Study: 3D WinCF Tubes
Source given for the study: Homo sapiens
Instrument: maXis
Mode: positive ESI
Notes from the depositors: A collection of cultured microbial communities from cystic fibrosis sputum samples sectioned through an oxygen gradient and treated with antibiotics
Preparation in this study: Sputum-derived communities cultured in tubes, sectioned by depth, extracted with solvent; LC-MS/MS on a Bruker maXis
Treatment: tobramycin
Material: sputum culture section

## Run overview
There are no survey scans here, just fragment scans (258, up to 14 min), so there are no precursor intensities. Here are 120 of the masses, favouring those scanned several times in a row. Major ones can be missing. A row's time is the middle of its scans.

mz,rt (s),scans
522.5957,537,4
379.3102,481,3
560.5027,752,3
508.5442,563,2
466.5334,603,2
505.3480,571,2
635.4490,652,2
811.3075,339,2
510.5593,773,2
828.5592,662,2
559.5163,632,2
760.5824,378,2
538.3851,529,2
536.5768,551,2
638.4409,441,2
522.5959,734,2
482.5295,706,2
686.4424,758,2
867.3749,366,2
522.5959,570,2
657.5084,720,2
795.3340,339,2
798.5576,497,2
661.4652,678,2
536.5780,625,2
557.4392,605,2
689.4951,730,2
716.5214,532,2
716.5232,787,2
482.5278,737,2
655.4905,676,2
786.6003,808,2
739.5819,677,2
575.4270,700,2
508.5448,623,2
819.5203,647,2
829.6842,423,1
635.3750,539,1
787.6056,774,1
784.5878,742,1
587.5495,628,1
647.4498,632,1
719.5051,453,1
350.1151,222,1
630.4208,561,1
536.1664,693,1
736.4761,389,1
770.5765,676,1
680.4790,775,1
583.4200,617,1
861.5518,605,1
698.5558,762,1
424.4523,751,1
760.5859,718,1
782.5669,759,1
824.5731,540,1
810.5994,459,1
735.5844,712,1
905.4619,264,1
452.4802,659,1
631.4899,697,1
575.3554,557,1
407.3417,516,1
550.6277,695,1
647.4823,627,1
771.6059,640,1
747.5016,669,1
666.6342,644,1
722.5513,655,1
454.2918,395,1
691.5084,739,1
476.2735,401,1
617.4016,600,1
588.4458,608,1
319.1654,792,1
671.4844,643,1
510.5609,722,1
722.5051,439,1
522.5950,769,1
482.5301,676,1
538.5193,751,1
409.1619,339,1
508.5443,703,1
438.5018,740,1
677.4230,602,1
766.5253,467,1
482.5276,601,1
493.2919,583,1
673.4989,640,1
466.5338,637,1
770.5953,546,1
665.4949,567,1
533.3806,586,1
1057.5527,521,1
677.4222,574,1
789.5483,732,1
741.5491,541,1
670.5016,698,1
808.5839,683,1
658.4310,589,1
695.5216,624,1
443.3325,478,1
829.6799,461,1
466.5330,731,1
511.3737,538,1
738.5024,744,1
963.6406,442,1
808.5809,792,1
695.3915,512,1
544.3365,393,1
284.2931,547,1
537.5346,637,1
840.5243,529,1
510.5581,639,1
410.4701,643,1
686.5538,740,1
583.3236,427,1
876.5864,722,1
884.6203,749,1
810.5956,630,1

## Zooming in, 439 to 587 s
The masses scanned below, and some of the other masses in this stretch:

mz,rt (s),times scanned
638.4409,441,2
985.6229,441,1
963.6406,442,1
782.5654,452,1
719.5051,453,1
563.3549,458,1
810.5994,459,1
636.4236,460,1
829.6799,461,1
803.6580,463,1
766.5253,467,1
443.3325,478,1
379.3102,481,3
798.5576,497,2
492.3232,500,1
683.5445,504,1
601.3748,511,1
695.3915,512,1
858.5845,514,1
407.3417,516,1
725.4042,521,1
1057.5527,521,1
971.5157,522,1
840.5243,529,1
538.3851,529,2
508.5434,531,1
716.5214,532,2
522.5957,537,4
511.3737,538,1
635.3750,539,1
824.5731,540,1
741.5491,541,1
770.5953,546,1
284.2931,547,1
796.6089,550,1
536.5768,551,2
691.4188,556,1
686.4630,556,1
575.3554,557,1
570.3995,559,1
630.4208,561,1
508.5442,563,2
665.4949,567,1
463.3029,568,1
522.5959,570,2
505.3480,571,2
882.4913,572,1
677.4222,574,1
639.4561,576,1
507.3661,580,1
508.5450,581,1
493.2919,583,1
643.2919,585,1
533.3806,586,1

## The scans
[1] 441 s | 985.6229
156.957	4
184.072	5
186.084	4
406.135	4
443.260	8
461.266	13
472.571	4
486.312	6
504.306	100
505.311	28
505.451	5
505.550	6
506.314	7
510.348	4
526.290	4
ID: Best ion formula, uncertain: C46H96N2NaO14P2+. This scan alone may not settle the call.

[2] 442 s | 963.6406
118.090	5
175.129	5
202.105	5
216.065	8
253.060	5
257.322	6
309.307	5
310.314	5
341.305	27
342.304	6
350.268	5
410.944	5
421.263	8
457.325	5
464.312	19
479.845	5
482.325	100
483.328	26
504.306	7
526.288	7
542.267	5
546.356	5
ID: Best ion formula, uncertain: C46H97N2O14P2+. This scan alone may not settle the call.
Peak assignments:
- m/z 202.105 C9H16NO4+
- m/z 216.065 C12H10NO3+
- m/z 350.268 C21H36NO3+
- m/z 542.267 C23H45NO11P+

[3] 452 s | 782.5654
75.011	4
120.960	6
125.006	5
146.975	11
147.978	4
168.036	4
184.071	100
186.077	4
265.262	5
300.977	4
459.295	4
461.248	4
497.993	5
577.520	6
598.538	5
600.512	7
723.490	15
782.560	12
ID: Best ion formula, uncertain: C44H81NO8P+. Likely class: Glycerophospholipids.
Peak assignments:
- m/z 577.520 C37H69O4+
- m/z 723.490 C41H72O8P+
- m/z 782.560 precursor

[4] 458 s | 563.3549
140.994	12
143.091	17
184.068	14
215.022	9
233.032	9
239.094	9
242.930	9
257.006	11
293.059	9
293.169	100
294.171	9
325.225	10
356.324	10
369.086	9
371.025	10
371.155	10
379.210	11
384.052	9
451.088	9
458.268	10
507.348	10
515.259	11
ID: Best ion formula, uncertain: C30H52NaO8+.
Peak assignments:
- m/z 293.169 C15H26NaO4+

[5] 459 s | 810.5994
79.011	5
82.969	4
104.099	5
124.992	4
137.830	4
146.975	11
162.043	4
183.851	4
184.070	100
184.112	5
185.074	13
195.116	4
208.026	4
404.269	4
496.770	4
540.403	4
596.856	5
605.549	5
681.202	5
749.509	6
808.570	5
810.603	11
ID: Ion formula C46H85NO8P+; adduct and structure open.

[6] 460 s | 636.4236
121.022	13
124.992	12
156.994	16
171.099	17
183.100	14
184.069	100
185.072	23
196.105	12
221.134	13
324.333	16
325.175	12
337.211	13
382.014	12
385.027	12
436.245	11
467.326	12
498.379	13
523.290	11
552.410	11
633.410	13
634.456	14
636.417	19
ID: Best ion formula, uncertain: C32H63NO9P+. This scan alone may not settle the call.

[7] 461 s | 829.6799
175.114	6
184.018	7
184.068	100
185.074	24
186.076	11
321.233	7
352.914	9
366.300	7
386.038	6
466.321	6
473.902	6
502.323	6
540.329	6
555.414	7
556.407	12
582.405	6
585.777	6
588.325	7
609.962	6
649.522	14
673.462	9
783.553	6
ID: Best ion formula, uncertain: C47H94N2O7P+.

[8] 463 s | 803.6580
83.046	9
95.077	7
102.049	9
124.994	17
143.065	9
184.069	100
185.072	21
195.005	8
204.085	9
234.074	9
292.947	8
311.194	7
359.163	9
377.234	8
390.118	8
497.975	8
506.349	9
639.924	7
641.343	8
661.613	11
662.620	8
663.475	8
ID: Best ion formula, uncertain: C45H92N2O7P+. This scan alone may not settle the call.

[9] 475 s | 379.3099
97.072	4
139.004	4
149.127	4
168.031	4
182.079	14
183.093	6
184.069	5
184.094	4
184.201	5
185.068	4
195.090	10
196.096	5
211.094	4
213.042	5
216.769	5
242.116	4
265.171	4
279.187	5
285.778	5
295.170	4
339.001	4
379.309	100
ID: Best ion formula, uncertain: C24H40N2Na+. This scan alone may not settle the call.

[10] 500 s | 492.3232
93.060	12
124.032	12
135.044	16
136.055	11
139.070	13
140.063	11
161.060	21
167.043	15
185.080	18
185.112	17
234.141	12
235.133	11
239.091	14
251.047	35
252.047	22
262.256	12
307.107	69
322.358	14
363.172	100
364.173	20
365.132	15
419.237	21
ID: Best ion formula, uncertain: C28H47NO4P+. This ion alone may not settle the call.
Peak assignments:
- m/z 307.107 C16H20O4P+
- m/z 363.172 C20H28O4P+
- m/z 419.237 C24H36O4P+

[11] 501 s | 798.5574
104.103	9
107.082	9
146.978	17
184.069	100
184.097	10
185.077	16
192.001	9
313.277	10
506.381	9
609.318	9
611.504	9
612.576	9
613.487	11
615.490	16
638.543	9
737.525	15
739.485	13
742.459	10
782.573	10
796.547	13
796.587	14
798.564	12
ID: Best ion formula, uncertain: C44H81NO9P+. This scan alone may not settle the call.

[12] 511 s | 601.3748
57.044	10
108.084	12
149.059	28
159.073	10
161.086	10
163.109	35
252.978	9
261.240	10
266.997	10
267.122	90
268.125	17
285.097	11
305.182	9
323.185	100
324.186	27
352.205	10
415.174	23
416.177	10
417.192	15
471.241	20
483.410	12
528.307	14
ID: C35H53O8+; most likely C35H52O8 as [M+H]+. No structure assigned. Likely class: Benzene and substituted derivatives. This scan alone may not settle the call.
Peak assignments:
- m/z 149.059 C9H9O2+
- m/z 261.240 C15H33O3+
- m/z 267.122 C14H19O5+
- m/z 285.097 C13H17O7+
- m/z 323.185 C18H27O5+
- m/z 415.174 C23H27O7+
- m/z 417.192 C23H29O7+

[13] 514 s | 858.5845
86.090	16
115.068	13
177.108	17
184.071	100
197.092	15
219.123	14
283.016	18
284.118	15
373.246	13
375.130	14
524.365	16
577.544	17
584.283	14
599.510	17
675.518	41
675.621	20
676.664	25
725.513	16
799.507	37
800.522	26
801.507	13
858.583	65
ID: Best ion formula, uncertain: C46H85NO11P+.
Peak assignments:
- m/z 197.092 C7H18O4P+
- m/z 219.123 C10H19O5+
- m/z 524.365 C26H55NO7P+
- m/z 675.518 C41H71O7+
- m/z 799.507 C43H76O11P+
- m/z 858.583 precursor

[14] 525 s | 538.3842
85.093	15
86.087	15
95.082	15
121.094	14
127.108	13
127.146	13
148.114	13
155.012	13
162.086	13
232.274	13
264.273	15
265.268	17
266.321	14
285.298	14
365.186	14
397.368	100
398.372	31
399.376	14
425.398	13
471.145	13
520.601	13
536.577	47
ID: Best ion formula, uncertain: C27H57NO7P+.

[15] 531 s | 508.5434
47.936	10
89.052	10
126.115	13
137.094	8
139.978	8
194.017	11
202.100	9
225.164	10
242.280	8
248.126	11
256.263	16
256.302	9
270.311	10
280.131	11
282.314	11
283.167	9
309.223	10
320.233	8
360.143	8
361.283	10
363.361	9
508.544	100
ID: Best ion formula, uncertain: C34H70NO+. This scan alone may not settle the call.

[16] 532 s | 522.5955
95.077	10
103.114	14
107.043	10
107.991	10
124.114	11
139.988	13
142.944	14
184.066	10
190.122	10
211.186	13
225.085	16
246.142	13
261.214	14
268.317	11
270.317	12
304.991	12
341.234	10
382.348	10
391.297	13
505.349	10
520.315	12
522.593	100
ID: Best ion formula, uncertain: C36H76N+. This scan alone may not settle the call. Much of the strong signal is not assigned to this ion.

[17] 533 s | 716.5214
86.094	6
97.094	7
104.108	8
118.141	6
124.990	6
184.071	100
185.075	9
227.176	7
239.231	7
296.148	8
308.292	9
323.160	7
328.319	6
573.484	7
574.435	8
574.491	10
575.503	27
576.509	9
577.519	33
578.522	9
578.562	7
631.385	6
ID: Best ion formula, uncertain: C39H75NO8P+.

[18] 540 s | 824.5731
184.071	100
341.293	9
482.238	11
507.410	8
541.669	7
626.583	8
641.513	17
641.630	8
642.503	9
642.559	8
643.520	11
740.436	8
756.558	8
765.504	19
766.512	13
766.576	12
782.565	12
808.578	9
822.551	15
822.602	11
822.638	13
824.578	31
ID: C46H83NO9P+; most likely C46H82NO9P as [M+H]+. No structure assigned. Likely class: Glycerophospholipids. This scan alone may not settle the call.
Peak assignments:
- m/z 626.583 C42H76NO2+
- m/z 643.520 C41H72O3P+
- m/z 765.504 C43H74O9P+
- m/z 782.565 C44H81NO8P+
- m/z 824.578 precursor

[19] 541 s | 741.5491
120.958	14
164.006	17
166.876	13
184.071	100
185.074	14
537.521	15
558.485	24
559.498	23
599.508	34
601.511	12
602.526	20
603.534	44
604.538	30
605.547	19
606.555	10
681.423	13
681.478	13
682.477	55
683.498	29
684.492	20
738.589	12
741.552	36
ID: Best ion formula, uncertain: C39H79N2NaO7P+. This scan alone may not settle the call.
Peak assignments:
- m/z 602.526 C35H73NO4P+
- m/z 606.555 C35H77NO4P+
- m/z 681.478 C37H71NaO7P+
- m/z 682.477 C36H70NNaO7P+
- m/z 683.498 C37H73NaO7P+
- m/z 684.492 C36H72NNaO7P+
- m/z 741.552 precursor

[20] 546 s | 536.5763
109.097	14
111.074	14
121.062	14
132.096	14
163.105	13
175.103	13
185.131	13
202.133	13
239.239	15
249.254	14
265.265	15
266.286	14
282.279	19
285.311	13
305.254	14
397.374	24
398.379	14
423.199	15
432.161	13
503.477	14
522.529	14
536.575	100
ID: Best ion formula, uncertain: C36H74NO+. This scan alone may not settle the call. Much of the strong signal is not assigned to this ion.

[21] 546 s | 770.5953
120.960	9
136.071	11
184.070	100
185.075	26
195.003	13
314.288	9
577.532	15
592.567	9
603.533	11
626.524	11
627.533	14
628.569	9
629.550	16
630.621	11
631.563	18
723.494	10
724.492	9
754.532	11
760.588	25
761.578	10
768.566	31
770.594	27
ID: Best ion formula, uncertain: C42H86NNaO7P+. This ion alone may not settle the call.
Peak assignments:
- m/z 195.003 C3H9NaO6P+
- m/z 628.569 C41H74NO3+
- m/z 770.594 precursor

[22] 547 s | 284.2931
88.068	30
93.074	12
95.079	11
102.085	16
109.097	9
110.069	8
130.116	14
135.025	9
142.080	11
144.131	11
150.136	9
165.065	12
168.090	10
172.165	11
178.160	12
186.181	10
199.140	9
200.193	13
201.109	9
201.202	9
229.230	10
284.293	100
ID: Best ion formula, uncertain: C18H38NO+. This scan alone may not settle the call. Much of the strong signal is not assigned to this ion.

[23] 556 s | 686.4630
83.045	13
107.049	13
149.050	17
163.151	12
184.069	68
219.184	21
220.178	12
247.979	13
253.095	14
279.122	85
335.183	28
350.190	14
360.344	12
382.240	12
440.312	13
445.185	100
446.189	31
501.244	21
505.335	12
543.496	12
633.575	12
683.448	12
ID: Ion formula C40H64NO8+; adduct and structure open. Likely class: Benzene and substituted derivatives. This scan alone may not settle the call.
Peak assignments:
- m/z 107.049 C7H7O+
- m/z 279.122 C15H19O5+
- m/z 335.183 C19H27O5+
- m/z 350.190 C26H24N+
- m/z 360.344 C21H46NO3+
- m/z 445.185 C24H29O8+
- m/z 501.244 C28H37O8+

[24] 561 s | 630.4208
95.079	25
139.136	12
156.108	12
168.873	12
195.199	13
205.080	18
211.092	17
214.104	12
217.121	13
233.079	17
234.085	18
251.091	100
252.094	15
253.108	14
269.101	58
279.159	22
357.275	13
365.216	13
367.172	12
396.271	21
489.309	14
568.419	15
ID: Best ion formula, uncertain: C33H60NO10+. This scan alone may not settle the call.
Peak assignments:
- m/z 217.121 C14H17O2+
- m/z 233.079 C13H13O4+
- m/z 251.091 C13H15O5+
- m/z 253.108 C13H17O5+
- m/z 269.101 C13H17O6+
- m/z 279.159 C16H23O4+
- m/z 365.216 C17H33O8+
- m/z 568.419 C32H58NO7+

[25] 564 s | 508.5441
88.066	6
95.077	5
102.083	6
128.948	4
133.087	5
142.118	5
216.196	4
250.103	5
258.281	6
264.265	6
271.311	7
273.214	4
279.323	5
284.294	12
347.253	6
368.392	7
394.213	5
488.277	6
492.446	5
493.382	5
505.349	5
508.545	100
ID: Best ion formula, uncertain: C34H70NO+. This scan alone may not settle the call.

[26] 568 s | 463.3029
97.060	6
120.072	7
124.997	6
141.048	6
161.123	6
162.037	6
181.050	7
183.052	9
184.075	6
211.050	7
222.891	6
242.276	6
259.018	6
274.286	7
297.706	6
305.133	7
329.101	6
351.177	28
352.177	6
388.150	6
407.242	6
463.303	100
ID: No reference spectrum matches. No formula scored well. Precursor loses C4H8 to 407.242.

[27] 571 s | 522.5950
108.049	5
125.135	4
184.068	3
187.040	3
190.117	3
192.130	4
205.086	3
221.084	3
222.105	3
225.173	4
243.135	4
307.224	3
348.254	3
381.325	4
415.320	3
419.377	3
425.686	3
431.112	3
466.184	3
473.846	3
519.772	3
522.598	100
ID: Best ion formula, uncertain: C36H76N+. This scan alone may not settle the call.

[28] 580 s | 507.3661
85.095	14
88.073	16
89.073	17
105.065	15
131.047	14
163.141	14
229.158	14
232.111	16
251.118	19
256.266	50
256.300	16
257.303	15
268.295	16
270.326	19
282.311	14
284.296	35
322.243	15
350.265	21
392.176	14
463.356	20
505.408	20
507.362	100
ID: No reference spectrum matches. No formula scored well.

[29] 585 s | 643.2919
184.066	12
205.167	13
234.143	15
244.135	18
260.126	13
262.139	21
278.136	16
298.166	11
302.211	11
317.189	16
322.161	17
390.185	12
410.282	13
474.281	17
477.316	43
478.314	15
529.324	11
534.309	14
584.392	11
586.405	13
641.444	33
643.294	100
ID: Ion formula C33H50NaO7P2+; adduct and structure open. This ion alone may not settle the call.

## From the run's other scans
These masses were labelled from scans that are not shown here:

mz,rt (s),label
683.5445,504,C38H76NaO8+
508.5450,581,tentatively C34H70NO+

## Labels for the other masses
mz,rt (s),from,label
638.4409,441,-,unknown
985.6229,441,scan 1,tentatively C46H96N2NaO14P2+
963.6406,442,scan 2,tentatively C46H97N2O14P2+
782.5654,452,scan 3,tentatively C44H81NO8P+
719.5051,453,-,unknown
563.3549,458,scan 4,tentatively C30H52NaO8+
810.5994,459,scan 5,probably C46H85NO8P+
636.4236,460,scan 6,tentatively C32H63NO9P+
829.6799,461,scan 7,tentatively C47H94N2O7P+
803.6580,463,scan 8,tentatively C45H92N2O7P+
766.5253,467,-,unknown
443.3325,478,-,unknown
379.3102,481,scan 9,tentatively C24H40N2Na+
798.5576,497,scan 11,tentatively C44H81NO9P+
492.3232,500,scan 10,tentatively C28H47NO4P+
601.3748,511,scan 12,probably C35H52O8 [M+H]+
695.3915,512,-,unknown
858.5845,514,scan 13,tentatively C46H85NO11P+
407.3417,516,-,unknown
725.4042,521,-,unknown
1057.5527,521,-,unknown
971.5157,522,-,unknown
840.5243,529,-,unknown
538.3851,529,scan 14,tentatively C27H57NO7P+
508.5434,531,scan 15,tentatively C34H70NO+
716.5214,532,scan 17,tentatively C39H75NO8P+
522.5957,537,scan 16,tentatively C36H76N+ (the spectrum may be mixed)
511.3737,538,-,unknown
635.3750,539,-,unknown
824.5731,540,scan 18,probably C46H82NO9P [M+H]+
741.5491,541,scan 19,tentatively C39H79N2NaO7P+
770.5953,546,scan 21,tentatively C42H86NNaO7P+
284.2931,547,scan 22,tentatively C18H38NO+ (the spectrum may be mixed)
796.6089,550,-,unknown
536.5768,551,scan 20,tentatively C36H74NO+ (the spectrum may be mixed)
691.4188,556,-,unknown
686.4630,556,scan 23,probably C40H64NO8+
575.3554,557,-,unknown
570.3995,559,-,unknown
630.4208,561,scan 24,tentatively C33H60NO10+
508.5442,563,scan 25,tentatively C34H70NO+
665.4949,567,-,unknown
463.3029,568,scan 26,unknown
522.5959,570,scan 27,tentatively C36H76N+
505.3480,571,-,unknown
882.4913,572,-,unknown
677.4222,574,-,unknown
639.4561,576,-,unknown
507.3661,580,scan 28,unknown
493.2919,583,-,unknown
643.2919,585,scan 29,probably C33H50NaO7P2+
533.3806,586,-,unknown